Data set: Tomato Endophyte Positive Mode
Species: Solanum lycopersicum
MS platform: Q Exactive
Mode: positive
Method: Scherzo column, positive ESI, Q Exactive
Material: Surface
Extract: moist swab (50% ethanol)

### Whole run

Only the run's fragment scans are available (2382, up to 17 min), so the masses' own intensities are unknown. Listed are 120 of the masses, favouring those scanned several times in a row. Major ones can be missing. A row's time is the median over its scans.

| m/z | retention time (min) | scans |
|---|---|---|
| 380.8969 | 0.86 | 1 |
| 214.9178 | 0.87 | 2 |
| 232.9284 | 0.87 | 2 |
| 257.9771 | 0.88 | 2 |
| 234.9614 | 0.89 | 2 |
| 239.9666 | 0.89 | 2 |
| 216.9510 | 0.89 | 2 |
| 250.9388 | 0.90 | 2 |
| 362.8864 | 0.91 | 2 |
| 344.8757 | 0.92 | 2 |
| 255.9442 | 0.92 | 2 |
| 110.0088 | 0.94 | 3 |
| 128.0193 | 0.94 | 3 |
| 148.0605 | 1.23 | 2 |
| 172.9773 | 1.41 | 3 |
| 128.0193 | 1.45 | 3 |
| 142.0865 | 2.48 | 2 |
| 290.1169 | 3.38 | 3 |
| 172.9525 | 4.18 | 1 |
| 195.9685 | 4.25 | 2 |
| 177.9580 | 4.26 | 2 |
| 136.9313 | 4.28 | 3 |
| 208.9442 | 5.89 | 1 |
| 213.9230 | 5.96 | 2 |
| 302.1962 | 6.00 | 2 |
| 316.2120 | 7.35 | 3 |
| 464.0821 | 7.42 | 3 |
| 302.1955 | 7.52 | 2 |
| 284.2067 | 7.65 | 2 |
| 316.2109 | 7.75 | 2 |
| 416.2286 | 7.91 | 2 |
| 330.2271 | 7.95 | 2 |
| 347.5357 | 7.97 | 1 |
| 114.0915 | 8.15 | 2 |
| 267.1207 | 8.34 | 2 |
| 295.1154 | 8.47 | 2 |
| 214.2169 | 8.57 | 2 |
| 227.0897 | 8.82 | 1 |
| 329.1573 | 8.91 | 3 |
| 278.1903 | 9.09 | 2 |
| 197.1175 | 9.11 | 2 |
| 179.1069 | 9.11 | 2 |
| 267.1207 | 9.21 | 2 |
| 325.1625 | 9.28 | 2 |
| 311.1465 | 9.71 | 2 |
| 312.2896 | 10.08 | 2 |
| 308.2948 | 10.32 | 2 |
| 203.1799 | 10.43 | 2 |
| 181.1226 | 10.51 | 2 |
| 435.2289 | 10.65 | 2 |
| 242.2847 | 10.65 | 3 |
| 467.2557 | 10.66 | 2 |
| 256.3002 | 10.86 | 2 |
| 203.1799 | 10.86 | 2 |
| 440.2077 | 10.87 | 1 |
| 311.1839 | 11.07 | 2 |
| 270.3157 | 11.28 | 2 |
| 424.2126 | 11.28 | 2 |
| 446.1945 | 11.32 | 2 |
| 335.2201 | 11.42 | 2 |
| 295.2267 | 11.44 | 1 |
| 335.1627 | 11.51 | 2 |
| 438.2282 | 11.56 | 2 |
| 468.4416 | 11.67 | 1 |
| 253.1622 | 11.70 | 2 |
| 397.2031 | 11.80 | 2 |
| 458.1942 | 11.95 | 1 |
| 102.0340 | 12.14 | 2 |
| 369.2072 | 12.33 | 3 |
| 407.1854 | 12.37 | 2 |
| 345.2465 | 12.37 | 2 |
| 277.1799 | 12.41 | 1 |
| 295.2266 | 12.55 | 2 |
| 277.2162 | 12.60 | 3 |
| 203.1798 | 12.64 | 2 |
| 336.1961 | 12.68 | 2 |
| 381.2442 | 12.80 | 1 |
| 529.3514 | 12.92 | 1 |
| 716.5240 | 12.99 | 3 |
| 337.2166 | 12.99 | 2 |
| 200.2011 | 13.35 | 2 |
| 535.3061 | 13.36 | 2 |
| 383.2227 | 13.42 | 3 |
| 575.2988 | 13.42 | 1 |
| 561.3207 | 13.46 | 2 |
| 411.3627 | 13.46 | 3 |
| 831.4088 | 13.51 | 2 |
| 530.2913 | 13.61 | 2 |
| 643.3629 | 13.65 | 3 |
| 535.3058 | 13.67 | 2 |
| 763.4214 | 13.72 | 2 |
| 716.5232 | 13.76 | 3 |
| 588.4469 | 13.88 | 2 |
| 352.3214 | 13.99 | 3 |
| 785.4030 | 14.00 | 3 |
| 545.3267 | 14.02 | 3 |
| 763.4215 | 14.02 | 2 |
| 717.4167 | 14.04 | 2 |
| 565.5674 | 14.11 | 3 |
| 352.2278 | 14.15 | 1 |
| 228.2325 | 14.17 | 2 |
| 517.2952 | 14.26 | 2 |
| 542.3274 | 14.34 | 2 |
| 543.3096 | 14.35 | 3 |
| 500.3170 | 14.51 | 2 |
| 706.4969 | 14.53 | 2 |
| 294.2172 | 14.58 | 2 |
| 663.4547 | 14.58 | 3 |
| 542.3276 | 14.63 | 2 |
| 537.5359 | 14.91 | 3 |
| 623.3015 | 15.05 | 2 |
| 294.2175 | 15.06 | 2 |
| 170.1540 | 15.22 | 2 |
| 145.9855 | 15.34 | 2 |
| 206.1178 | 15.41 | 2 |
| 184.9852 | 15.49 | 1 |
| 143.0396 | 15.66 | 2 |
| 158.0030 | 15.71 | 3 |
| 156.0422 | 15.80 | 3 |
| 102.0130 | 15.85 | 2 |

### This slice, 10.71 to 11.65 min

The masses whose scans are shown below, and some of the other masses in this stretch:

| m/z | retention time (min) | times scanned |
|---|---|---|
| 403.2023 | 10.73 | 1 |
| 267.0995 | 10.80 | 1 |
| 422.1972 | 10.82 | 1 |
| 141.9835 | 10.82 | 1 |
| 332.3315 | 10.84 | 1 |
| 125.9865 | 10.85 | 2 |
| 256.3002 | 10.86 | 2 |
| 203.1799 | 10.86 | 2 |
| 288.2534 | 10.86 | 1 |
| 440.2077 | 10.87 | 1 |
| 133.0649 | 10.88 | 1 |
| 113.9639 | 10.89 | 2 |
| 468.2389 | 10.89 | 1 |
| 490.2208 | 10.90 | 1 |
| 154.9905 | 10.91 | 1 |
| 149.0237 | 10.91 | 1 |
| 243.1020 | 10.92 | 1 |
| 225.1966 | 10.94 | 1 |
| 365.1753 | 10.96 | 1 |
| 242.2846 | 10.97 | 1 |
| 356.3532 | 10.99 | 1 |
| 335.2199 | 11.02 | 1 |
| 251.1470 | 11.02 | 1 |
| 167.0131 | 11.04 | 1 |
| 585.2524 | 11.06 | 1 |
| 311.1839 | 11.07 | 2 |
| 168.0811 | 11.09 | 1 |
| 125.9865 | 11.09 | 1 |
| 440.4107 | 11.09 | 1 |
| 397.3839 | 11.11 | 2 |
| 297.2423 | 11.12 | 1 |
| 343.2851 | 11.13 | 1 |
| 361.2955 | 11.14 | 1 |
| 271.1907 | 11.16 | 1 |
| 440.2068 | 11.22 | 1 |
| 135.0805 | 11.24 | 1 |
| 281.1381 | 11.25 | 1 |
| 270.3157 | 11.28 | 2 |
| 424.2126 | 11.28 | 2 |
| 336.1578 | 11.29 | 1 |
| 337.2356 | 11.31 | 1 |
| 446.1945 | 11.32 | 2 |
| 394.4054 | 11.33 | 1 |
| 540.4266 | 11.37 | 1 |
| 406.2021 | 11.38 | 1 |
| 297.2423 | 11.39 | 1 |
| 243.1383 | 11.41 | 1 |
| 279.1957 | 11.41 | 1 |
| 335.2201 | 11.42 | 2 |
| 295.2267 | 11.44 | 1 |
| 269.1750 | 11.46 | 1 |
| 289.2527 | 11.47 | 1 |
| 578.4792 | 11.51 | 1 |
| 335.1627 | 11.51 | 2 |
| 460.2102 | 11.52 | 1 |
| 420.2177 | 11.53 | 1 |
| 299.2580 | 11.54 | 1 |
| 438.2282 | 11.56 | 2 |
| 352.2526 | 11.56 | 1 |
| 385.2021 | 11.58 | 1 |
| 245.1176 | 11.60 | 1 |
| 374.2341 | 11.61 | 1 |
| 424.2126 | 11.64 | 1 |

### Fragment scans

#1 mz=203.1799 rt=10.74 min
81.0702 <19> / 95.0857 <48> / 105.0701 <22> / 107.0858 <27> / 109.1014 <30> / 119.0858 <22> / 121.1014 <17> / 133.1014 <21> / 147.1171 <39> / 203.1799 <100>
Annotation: The ion is C15H23+.
Peaks:
m/z 203.1799 precursor
m/z 147.1171 C11H15+ (loss of C4H8)
m/z 133.1014 C10H13+ (loss of C5H10)
m/z 121.1014 C9H13+ (loss of C6H10)
m/z 119.0858 C9H11+ (loss of C6H12)
m/z 109.1014 C8H13+ (loss of C7H10)
m/z 107.0858 C8H11+ (loss of C7H12)
m/z 105.0701 C8H9+ (loss of C7H14)
m/z 95.0857 C7H11+ (loss of C8H12)
m/z 81.0702 C6H9+ (loss of C9H14)

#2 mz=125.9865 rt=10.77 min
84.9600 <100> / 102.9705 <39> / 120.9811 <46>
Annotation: Likely calcium adduct ion: CaC3H4NO2+.

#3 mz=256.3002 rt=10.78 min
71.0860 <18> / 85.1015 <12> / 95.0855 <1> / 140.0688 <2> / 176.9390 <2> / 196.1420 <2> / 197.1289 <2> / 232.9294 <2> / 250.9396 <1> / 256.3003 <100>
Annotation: The ion is C17H38N+.
Peaks:
m/z 256.3003 precursor
m/z 85.1015 C6H13+ (loss of C11H25N)
m/z 71.0860 C5H11+ (loss of C12H27N)

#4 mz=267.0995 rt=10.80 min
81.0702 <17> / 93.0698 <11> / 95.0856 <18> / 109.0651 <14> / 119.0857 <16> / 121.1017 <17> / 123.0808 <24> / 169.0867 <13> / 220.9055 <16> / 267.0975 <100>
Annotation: Formula candidates: C10H20O6P+, score 0.24. Small ions: 121.1017 C9H13+, 119.0857 C9H11+, 95.0856 C7H11+, 93.0698 C7H9+, 81.0702 C6H9+.

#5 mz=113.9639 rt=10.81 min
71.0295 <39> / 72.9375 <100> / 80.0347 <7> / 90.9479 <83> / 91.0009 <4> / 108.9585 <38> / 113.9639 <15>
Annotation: Likely iron adduct ion: FeC2H4NO+.

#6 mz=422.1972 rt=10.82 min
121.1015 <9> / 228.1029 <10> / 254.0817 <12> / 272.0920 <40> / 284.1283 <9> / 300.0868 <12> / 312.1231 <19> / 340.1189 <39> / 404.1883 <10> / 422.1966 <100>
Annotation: Ion formula probably C25H28NO5+.
Peaks:
m/z 422.1966 precursor
m/z 404.1883 C25H26NO4+ (loss of H2O)
m/z 340.1189 C19H18NO5+ (loss of C6H10)
m/z 312.1231 C18H18NO4+ (loss of C7H10O)
m/z 300.0868 C16H14NO5+ (loss of C9H14)
m/z 284.1283 C17H18NO3+ (loss of C8H10O2)
m/z 272.0920 C15H14NO4+ (loss of C10H14O)
m/z 254.0817 C15H12NO3+ (loss of C10H16O2)
m/z 228.1029 C14H14NO2+ (loss of C11H14O3)
m/z 121.1015 C9H13+

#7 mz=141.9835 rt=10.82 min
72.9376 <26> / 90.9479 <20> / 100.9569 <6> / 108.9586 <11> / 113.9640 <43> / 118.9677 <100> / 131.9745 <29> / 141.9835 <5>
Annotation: Likely inorganic or metal-containing ion.

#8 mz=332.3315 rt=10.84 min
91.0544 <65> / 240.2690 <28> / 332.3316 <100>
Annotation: [M]+ of C23H42N: Benzyl-dimethyl-tetradecylammonium, CCCCCCCCCCCCCC[N+](C)(C)Cc1ccccc1, or an isomer much like it.
Peaks:
m/z 332.3316 precursor
m/z 240.2690 C16H34N+ (loss of C7H8)
m/z 91.0544 C7H7+

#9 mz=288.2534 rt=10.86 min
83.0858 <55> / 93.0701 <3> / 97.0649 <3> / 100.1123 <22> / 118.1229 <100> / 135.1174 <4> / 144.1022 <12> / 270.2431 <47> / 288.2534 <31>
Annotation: Likely formula C16H33NO3 ([M+H]+, ion C16H34NO3+). Class: Fatty Acyls.
Peaks:
m/z 288.2534 precursor
m/z 270.2431 C16H32NO2+ (loss of H2O)
m/z 144.1022 C7H14NO2+ (loss of C9H20O)
m/z 118.1229 C6H16NO+ (loss of C10H18O2)
m/z 100.1123 C6H14N+ (loss of C10H20O3)
m/z 83.0858 C6H11+

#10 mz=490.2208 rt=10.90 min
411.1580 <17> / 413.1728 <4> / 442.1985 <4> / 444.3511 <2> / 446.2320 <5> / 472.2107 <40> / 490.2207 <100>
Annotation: Ion formula probably C27H33NNaO6+.
Chance of each structure for C27H33NO6 [M+Na]+:
0.09 Penigequinolone A, COc1ccc(C2(O)c3c(ccc(C=CC4(C)CCC(C)(C)CO4)c3O)NC(=O)C2OC)cc1
0.03 Pesimquinolone A, COc1ccc(C2(O)c3c(ccc(C4C=C(C)CCC4C(C)(C)O)c3O)NC(=O)C2OC)cc1
0.88 none of these
Peaks:
m/z 490.2207 precursor
m/z 472.2107 C27H31NNaO5+ (loss of H2O)
m/z 446.2320 C26H33NNaO4+ (loss of CO2)
m/z 442.1985 C26H29NNaO4+ (loss of CH4O2)
m/z 413.1728 C25H26NaO4+ (loss of C2H7NO2)

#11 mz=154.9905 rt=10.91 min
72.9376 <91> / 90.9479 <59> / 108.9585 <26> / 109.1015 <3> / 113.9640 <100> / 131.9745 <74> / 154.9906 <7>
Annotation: Likely inorganic or metal-containing ion.

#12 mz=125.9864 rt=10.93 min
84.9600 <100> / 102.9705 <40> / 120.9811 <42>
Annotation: Likely calcium adduct ion: CaC3H4NO2+.

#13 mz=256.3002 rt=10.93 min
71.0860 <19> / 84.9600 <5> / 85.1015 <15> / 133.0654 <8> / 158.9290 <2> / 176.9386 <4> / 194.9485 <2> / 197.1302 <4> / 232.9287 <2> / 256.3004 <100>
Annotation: Ion formula probably C17H38N+. The call may need more than this one scan.
Chance of each structure for C17H38N [M]+:
0.21 Trimethyltetradecylammonium, CCCCCCCCCCCCCC[N+](C)(C)C
0.79 none of these
Peaks:
m/z 256.3004 precursor
m/z 85.1015 C6H13+ (loss of C11H25N)
m/z 71.0860 C5H11+ (loss of C12H27N)

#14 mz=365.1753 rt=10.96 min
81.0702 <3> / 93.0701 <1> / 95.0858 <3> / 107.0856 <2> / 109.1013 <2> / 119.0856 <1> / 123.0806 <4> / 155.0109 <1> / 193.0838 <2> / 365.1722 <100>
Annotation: Small ions: 119.0856 C9H11+, 109.1013 C8H13+, 107.0856 C8H11+, 95.0858 C7H11+, 93.0701 C7H9+, 81.0702 C6H9+.

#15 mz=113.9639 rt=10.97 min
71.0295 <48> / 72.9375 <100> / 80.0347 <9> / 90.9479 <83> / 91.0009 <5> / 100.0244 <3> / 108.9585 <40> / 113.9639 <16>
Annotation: Likely iron adduct ion: FeC2H4NO+.

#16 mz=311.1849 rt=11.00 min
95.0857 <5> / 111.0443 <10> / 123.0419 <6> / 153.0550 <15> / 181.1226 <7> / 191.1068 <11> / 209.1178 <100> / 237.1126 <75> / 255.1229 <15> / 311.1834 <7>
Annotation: Likely formula C17H26O5 ([M+H]+, ion C17H27O5+).
Peaks:
m/z 311.1834 precursor
m/z 255.1229 C13H19O5+ (loss of C4H8)
m/z 237.1126 C13H17O4+ (loss of C4H10O)
m/z 209.1178 C12H17O3+ (loss of C5H10O2)
m/z 191.1068 C12H15O2+ (loss of C5H12O3)
m/z 181.1226 C11H17O2+ (loss of C6H10O3)
m/z 153.0550 C8H9O3+ (loss of C9H18O2)
m/z 111.0443 C6H7O2+
m/z 95.0857 C7H11+

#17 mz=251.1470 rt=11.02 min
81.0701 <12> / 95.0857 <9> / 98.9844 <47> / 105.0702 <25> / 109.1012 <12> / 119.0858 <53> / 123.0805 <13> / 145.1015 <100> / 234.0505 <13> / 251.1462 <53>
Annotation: Ion formula probably C15H23OS+.
Peaks:
m/z 251.1462 precursor
m/z 145.1015 C11H13+ (loss of C4H10OS)
m/z 123.0805 C8H11O+ (loss of C7H12S)
m/z 119.0858 C9H11+ (loss of C6H12OS)
m/z 109.1012 C8H13+ (loss of C7H10OS)
m/z 105.0702 C8H9+ (loss of C7H14OS)
m/z 95.0857 C7H11+ (loss of C8H12OS)
m/z 81.0701 C6H9+ (loss of C9H14OS)

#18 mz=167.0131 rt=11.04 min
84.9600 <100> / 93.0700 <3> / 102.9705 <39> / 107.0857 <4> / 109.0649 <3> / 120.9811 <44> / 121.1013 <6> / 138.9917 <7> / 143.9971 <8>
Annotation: Likely inorganic or metal-containing ion.

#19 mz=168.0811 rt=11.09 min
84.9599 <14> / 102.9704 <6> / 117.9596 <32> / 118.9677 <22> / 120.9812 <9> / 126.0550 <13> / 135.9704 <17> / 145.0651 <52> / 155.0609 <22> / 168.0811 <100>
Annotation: No confident match or formula.

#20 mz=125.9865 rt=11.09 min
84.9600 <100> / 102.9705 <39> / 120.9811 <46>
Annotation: Likely calcium adduct ion: CaC3H4NO2+.

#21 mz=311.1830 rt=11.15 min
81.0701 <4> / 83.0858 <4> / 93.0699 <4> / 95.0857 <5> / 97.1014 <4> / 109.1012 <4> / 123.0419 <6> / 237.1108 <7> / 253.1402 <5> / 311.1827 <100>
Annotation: Ion formula probably C15H28NaO5+.
Peaks:
m/z 311.1827 precursor
m/z 253.1402 C12H22NaO4+ (loss of C3H6O)
m/z 237.1108 C11H18NaO4+ (loss of C4H10O)
m/z 123.0419 C5H8NaO2+ (loss of C10H20O3)
m/z 109.1012 C8H13+
m/z 97.1014 C7H13+
m/z 95.0857 C7H11+
m/z 93.0699 C7H9+
m/z 83.0858 C6H11+
m/z 81.0701 C6H9+

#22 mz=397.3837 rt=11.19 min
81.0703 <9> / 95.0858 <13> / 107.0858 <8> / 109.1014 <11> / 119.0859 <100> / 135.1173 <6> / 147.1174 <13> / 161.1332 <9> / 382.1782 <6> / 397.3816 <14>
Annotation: Ion formula probably C29H49+.
Peaks:
m/z 397.3816 precursor
m/z 161.1332 C12H17+
m/z 147.1174 C11H15+
m/z 135.1173 C10H15+
m/z 119.0859 C9H11+
m/z 109.1014 C8H13+
m/z 107.0858 C8H11+
m/z 95.0858 C7H11+
m/z 81.0703 C6H9+

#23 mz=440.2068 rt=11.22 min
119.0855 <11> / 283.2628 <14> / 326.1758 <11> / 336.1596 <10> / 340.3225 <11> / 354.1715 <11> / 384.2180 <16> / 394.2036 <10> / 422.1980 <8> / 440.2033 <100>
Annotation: Losses from the precursor: H2O to 422.1980. Small ions: 119.0855 C9H11+.

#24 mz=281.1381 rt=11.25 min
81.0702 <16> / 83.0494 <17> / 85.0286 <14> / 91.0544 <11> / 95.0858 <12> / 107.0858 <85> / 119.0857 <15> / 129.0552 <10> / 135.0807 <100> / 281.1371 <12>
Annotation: The ion is C15H21O5+.
Chance of each structure for C15H22O6 [M+H-H2O]+:
0.09 Cc1ccc(C2OC(CO)C(O)C(C(O)CO)O2)cc1C
0.05 Cc1ccc(C2OCC(O)C(C(O)C(O)CO)O2)c(C)c1
0.86 none of these
Peaks:
m/z 281.1371 precursor
m/z 135.0807 C9H11O+ (loss of C6H10O4)
m/z 129.0552 C6H9O3+ (loss of C9H12O2)
m/z 119.0857 C9H11+ (loss of C6H10O5)
m/z 107.0858 C8H11+ (loss of C7H10O5)
m/z 95.0858 C7H11+ (loss of C8H10O5)
m/z 91.0544 C7H7+ (loss of C8H14O5)
m/z 85.0286 C4H5O2+ (loss of C11H16O3)
m/z 83.0494 C5H7O+ (loss of C10H14O4)
m/z 81.0702 C6H9+

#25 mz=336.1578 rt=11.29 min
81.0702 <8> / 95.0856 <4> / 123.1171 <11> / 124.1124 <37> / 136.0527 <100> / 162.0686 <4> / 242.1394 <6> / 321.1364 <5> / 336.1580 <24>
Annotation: Ion formula probably C15H27ClNO5+.
Chance of each structure for C15H26ClNO5 [M+H]+:
0.15 CC1(C)CC(OC(=O)CCC(=O)O)CC(C)(C)N1OCCCl (in silico)
0.85 none of these
Peaks:
m/z 336.1580 precursor
m/z 242.1394 C12H20NO4+ (loss of C3H7ClO)
m/z 136.0527 C5H11ClNO+
m/z 124.1124 C8H14N+
m/z 123.1171 C9H15+
m/z 81.0702 C6H9+

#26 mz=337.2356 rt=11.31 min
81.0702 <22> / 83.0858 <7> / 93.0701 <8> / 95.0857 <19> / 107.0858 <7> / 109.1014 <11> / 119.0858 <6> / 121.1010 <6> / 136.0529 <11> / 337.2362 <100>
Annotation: Ion formula probably C20H33O4+. This scan alone may not settle the call.
Peaks:
m/z 337.2362 precursor
m/z 136.0529 C8H8O2+•
m/z 121.1010 C9H13+
m/z 119.0858 C9H11+
m/z 109.1014 C8H13+
m/z 107.0858 C8H11+
m/z 95.0857 C7H11+
m/z 93.0701 C7H9+
m/z 83.0858 C6H11+
m/z 81.0702 C6H9+

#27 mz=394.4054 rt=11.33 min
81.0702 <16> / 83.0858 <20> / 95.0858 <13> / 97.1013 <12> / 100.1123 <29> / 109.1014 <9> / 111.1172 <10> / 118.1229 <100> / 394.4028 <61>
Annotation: Ion formula probably C26H52NO+.
Peaks:
m/z 394.4028 precursor
m/z 118.1229 C6H16NO+
m/z 111.1172 C8H15+
m/z 109.1014 C8H13+
m/z 100.1123 C6H14N+
m/z 97.1013 C7H13+
m/z 95.0858 C7H11+
m/z 83.0858 C6H11+
m/z 81.0702 C6H9+

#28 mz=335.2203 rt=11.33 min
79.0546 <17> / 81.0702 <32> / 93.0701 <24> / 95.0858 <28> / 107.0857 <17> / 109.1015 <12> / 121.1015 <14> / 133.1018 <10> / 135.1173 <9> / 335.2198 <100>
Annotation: Likely formula C18H32O4 ([M+Na]+, ion C18H32NaO4+).
Peaks:
m/z 335.2198 precursor
m/z 135.1173 C10H15+
m/z 133.1018 C10H13+
m/z 121.1015 C9H13+
m/z 109.1015 C8H13+
m/z 107.0857 C8H11+
m/z 95.0858 C7H11+
m/z 93.0701 C7H9+
m/z 81.0702 C6H9+
m/z 79.0546 C6H7+

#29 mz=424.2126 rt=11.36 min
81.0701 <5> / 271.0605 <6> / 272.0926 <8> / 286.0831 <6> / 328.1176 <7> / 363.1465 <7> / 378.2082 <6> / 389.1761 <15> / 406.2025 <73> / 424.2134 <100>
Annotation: Ion formula probably C25H30NO5+.
Peaks:
m/z 424.2134 precursor
m/z 406.2025 C25H28NO4+ (loss of H2O)
m/z 389.1761 C25H25O4+ (loss of H2O + NH3)
m/z 378.2082 C24H28NO3+ (loss of CH2O2)
m/z 328.1176 C18H18NO5+ (loss of C7H12)
m/z 272.0926 C15H14NO4+ (loss of C10H16O)
m/z 271.0605 C15H11O5+ (loss of C10H19N)
m/z 81.0701 C6H9+

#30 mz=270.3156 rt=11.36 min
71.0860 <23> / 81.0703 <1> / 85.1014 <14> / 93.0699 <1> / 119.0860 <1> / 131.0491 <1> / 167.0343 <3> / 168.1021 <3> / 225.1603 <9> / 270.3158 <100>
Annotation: The ion is C18H40N+.
Peaks:
m/z 270.3158 precursor
m/z 85.1014 C6H13+ (loss of C12H27N)
m/z 71.0860 C5H11+ (loss of C13H29N)

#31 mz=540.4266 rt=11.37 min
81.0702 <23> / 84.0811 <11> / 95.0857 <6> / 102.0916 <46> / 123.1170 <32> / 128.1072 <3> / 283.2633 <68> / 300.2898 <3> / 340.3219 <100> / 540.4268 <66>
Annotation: Likely formula C31H57NO6 ([M+H]+, ion C31H58NO6+).
Chance of each structure for C31H57NO6 [M+H]+:
0.23 CCCCCCCCCCCCCCCC(=O)OCCN1C(C)(C)CC(OC(=O)CCC(=O)O)CC1(C)C (in silico)
0.77 none of these
Peaks:
m/z 540.4268 precursor
m/z 340.3219 C21H42NO2+
m/z 283.2633 C18H35O2+
m/z 123.1170 C9H15+
m/z 102.0916 C5H12NO+
m/z 95.0857 C7H11+
m/z 84.0811 C5H10N+
m/z 81.0702 C6H9+

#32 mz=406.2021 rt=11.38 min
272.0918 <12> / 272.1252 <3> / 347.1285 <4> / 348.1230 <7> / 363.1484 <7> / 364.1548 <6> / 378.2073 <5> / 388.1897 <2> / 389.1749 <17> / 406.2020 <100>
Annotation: Formula candidates: C25H28NO4+, score 0.69; C17H32N3O6S+, score 0.30. Under C25H28NO4+: peaks explained: 389.1749 C25H25O4+, 388.1897 C25H26NO3+, 378.2073 C24H28NO3+, 364.1548 C22H22NO4+, 348.1230 C21H18NO4+, 347.1285 C22H19O4+, 272.0918 C15H14NO4+. Losses from the precursor: NH3 to 389.1749, CO to 378.2073, C3H6 to 364.1548, C3H9N to 347.1285.

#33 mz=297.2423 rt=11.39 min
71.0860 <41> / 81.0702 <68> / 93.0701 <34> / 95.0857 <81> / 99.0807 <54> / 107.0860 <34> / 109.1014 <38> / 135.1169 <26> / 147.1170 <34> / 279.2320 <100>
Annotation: The ion is C18H33O3+.
Peaks:
m/z 279.2320 C18H31O2+ (loss of H2O)
m/z 147.1170 C11H15+
m/z 135.1169 C10H15+ (loss of C8H18O3)
m/z 109.1014 C8H13+ (loss of C10H20O3)
m/z 107.0860 C8H11+ (loss of C10H22O3)
m/z 99.0807 C6H11O+ (loss of C12H22O2)
m/z 95.0857 C7H11+
m/z 93.0701 C7H9+
m/z 81.0702 C6H9+
m/z 71.0860 C5H11+

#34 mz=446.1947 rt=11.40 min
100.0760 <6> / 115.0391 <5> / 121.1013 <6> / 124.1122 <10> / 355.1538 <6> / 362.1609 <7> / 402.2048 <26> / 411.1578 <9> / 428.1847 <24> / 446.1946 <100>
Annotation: Ion formula probably C25H29NNaO5+.
Peaks:
m/z 446.1946 precursor
m/z 428.1847 C25H27NNaO4+ (loss of H2O)
m/z 402.2048 C24H29NNaO3+ (loss of CO2)
m/z 124.1122 C8H14N+
m/z 121.1013 C9H13+
m/z 115.0391 C5H7O3+
m/z 100.0760 C5H10NO+

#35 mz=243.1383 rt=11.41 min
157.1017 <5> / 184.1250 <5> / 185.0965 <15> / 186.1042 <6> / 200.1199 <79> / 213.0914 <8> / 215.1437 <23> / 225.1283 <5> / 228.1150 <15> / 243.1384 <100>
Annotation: The ion is C16H19O2+.
Peaks:
m/z 243.1384 precursor
m/z 228.1150 C15H16O2+•
m/z 225.1283 C16H17O+ (loss of H2O)
m/z 215.1437 C15H19O+ (loss of CO)
m/z 213.0914 C14H13O2+ (loss of C2H6)
m/z 200.1199 C14H16O+•
m/z 185.0965 C13H13O+ (loss of C3H6O)
m/z 157.1017 C12H13+ (loss of C4H6O2)

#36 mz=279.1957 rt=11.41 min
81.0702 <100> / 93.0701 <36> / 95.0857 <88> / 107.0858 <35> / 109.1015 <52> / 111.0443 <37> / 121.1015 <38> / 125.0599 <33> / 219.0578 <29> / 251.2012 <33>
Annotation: The ion is C17H27O3+.
Peaks:
m/z 251.2012 C16H27O2+ (loss of CO)
m/z 125.0599 C7H9O2+ (loss of C10H18O)
m/z 121.1015 C9H13+ (loss of C8H14O3)
m/z 111.0443 C6H7O2+ (loss of C11H20O)
m/z 109.1015 C8H13+ (loss of C9H14O3)
m/z 107.0858 C8H11+ (loss of C9H16O3)
m/z 95.0857 C7H11+ (loss of C10H16O3)
m/z 93.0701 C7H9+ (loss of C10H18O3)
m/z 81.0702 C6H9+ (loss of C11H18O3)

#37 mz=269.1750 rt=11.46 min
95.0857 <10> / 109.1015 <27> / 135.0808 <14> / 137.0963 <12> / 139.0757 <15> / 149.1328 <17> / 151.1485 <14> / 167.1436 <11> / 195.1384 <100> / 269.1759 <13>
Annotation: Likely formula C15H24O4 ([M+H]+, ion C15H25O4+).
Peaks:
m/z 269.1759 precursor
m/z 195.1384 C12H19O2+ (loss of C3H6O2)
m/z 167.1436 C11H19O+ (loss of C4H6O3)
m/z 151.1485 C11H19+ (loss of C4H6O4)
m/z 149.1328 C11H17+ (loss of C4H8O4)
m/z 139.0757 C8H11O2+ (loss of C7H14O2)
m/z 137.0963 C9H13O+ (loss of C6H12O3)
m/z 135.0808 C9H11O+ (loss of C6H14O3)
m/z 109.1015 C8H13+ (loss of C7H12O4)
m/z 95.0857 C7H11+ (loss of C8H14O4)

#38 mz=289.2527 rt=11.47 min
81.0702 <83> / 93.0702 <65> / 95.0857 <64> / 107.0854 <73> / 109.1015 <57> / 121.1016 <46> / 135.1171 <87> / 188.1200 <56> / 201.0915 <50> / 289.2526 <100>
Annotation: The ion is C20H33O+.
Chance of each structure for C20H32O [M+H]+:
0.08 Ethylestrenol, CCC1(O)CCC2C3CCC4=CCCCC4C3CCC21C
0.07 Sandaracopimarinol, C=CC1(C)C=C2CCC3C(C)(CO)CCCC3(C)C2CC1
0.85 none of these
Peaks:
m/z 289.2526 precursor
m/z 135.1171 C10H15+ (loss of C10H18O)
m/z 121.1016 C9H13+ (loss of C11H20O)
m/z 109.1015 C8H13+ (loss of C12H20O)
m/z 107.0854 C8H11+ (loss of C12H22O)
m/z 95.0857 C7H11+ (loss of C13H22O)
m/z 93.0702 C7H9+ (loss of C13H24O)
m/z 81.0702 C6H9+

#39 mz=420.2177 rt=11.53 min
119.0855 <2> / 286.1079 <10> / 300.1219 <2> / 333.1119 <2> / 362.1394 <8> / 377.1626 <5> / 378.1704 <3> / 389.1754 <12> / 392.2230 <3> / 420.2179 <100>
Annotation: Precursor ion composition C26H30NO4+; no structure assigned.
Peaks:
m/z 420.2179 precursor
m/z 392.2230 C25H30NO3+ (loss of CO)
m/z 389.1754 C25H25O4+ (loss of CH5N)
m/z 378.1704 C23H24NO4+ (loss of C3H6)
m/z 377.1626 C23H23NO4+•
m/z 362.1394 C22H20NO4+ (loss of C4H10)
m/z 333.1119 C21H17O4+ (loss of C5H13N)
m/z 300.1219 C17H18NO4+ (loss of C9H12)
m/z 286.1079 C16H16NO4+ (loss of C10H14)
m/z 119.0855 C9H11+

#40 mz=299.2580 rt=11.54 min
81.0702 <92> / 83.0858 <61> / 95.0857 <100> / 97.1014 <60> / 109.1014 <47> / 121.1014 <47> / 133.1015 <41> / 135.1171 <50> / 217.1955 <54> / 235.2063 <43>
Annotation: Likely formula C18H34O3 ([M+H]+, ion C18H35O3+).
Chance of each structure for C18H34O3 [M+H]+:
0.23 FA 18:1+1O, CCCCCCCCC1OC1CCCCCCCC(=O)O
0.05 10-Oxooctadecanoic acid, CCCCCCCCC(=O)CCCCCCCCC(=O)O
0.04 12-Oxooctadecanoic acid, CCCCCCC(=O)CCCCCCCCCCC(=O)O
0.68 none of these
Peaks:
m/z 235.2063 C16H27O+
m/z 217.1955 C16H25+
m/z 135.1171 C10H15+
m/z 133.1015 C10H13+
m/z 121.1014 C9H13+
m/z 109.1014 C8H13+ (loss of C10H22O3)
m/z 97.1014 C7H13+
m/z 95.0857 C7H11+
m/z 83.0858 C6H11+
m/z 81.0702 C6H9+

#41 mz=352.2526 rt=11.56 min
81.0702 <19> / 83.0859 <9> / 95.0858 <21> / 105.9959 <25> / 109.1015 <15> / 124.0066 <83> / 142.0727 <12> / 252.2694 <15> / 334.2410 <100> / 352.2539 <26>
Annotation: Likely formula C17H37NO4S ([M+H]+, ion C17H38NO4S+). Class: Organic sulfonic acids and derivatives.
Peaks:
m/z 352.2539 precursor
m/z 334.2410 C17H36NO3S+ (loss of H2O)
m/z 252.2694 C17H34N+
m/z 124.0066 C2H6NO3S+
m/z 109.1015 C8H13+
m/z 105.9959 C2H4NO2S+
m/z 95.0858 C7H11+
m/z 83.0859 C6H11+
m/z 81.0702 C6H9+

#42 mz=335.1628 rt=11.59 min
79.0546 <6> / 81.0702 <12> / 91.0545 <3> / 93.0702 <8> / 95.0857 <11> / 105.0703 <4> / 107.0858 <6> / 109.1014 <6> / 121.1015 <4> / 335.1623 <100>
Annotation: Formula candidates: C22H23O3+, score 0.31. Small ions: 121.1015 C9H13+, 109.1014 C8H13+, 107.0858 C8H11+, 105.0703 C8H9+, 95.0857 C7H11+, 93.0702 C7H9+, 91.0545 C7H7+, 81.0702 C6H9+, 79.0546 C6H7+.

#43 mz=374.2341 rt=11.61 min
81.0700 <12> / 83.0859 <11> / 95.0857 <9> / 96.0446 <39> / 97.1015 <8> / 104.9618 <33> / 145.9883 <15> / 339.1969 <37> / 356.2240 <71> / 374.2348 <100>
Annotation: Elutes with scan 41, and together they fit one molecule, C17H37NO4S, as [M+H]+ there and [M+Na]+ here. So this ion is probably C17H37NNaO4S+.
Peaks:
m/z 374.2348 precursor
m/z 356.2240 C17H35NNaO3S+ (loss of H2O)
m/z 145.9883 C2H5NNaO3S+
m/z 104.9618 H2NaO3S+
m/z 97.1015 C7H13+
m/z 96.0446 C5H6NO+
m/z 95.0857 C7H11+
m/z 83.0859 C6H11+
m/z 81.0700 C6H9+

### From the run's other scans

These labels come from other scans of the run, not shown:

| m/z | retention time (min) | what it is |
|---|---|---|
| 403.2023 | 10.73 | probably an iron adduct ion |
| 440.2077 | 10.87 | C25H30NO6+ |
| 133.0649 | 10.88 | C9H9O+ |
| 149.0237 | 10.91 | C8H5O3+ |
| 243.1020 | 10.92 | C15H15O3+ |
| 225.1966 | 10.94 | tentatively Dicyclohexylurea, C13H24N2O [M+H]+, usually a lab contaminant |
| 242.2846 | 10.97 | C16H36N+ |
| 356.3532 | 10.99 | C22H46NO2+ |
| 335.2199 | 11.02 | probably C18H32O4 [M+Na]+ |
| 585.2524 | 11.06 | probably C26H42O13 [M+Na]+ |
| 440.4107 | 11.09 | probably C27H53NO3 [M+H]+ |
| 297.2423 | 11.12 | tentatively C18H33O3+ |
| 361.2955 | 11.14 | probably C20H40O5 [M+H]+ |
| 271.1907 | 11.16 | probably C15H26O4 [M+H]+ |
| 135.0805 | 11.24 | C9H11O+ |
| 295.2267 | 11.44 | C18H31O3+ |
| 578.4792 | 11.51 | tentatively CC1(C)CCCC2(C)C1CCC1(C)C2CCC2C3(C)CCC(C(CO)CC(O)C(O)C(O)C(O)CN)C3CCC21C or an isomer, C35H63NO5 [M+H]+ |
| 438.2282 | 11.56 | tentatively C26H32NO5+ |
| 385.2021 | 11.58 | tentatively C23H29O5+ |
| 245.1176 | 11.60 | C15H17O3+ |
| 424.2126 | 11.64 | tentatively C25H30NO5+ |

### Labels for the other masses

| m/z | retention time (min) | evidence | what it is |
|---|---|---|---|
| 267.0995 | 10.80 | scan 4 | unknown |
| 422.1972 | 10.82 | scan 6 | tentatively C25H28NO5+ |
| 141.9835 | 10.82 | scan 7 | probably an inorganic or metal-containing ion |
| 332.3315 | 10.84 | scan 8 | Benzyl-dimethyl-tetradecylammonium or an isomer, C23H42N [M]+, usually a lab contaminant |
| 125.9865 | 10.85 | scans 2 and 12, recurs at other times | probably a calcium adduct ion (perhaps background, or a peak's tail) |
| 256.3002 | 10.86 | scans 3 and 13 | C17H38N+ |
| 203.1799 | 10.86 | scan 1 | C15H23+ |
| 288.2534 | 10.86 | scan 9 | probably C16H33NO3 [M+H]+ |
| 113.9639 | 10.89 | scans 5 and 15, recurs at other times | probably an iron adduct ion (perhaps background, or a peak's tail) |
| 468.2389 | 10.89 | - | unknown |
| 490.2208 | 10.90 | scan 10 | tentatively C27H33NNaO6+ |
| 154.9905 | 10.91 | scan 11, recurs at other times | probably an inorganic or metal-containing ion (perhaps background, or a peak's tail) |
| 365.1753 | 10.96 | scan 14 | unknown |
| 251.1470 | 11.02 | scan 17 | tentatively C15H23OS+ |
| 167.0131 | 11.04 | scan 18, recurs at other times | probably an inorganic or metal-containing ion (perhaps background, or a peak's tail) |
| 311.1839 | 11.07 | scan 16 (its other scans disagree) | probably C17H26O5 [M+H]+ |
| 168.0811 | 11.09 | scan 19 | unknown |
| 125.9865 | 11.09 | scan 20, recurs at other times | probably a calcium adduct ion (perhaps background, or a peak's tail) |
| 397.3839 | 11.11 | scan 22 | tentatively C29H49+ |
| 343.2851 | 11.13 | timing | probably [M+H-H2O]+ of the molecule that gives 361.2955 (C20H40O5) |
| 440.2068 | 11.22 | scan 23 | unknown |
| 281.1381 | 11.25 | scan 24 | C15H21O5+ |
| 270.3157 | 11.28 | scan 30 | C18H40N+ |
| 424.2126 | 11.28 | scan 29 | tentatively C25H30NO5+ |
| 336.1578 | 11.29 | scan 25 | tentatively C15H27ClNO5+ |
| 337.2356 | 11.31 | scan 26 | tentatively C20H33O4+ |
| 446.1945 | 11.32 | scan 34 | tentatively C25H29NNaO5+ |
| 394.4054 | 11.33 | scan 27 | tentatively C26H52NO+ |
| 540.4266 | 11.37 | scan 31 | probably C31H57NO6 [M+H]+ |
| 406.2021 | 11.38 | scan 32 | unknown |
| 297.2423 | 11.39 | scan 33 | C18H33O3+ |
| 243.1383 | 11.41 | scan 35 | C16H19O2+ |
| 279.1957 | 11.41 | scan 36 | C17H27O3+ |
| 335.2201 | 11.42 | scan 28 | probably C18H32O4 [M+Na]+ |
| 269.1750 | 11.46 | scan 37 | probably C15H24O4 [M+H]+ |
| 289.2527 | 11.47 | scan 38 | C20H33O+ |
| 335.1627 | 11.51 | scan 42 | unknown |
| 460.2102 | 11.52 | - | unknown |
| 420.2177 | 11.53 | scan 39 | C26H30NO4+ |
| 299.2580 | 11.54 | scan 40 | probably C18H34O3 [M+H]+ |
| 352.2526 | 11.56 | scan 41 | probably C17H37NO4S [M+H]+ |
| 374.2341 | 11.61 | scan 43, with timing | probably [M+Na]+ of the molecule that gives 352.2526 (C17H37NO4S) |

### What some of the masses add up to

- At 11.14 min, 2 masses probably come from one molecule, C20H40O5: 361.2955 [M+H]+ and 343.2851 [M+H-H2O]+.
- At 11.56 min, 2 masses probably come from one molecule, C17H37NO4S: 352.2526 [M+H]+ and 374.2341 [M+Na]+.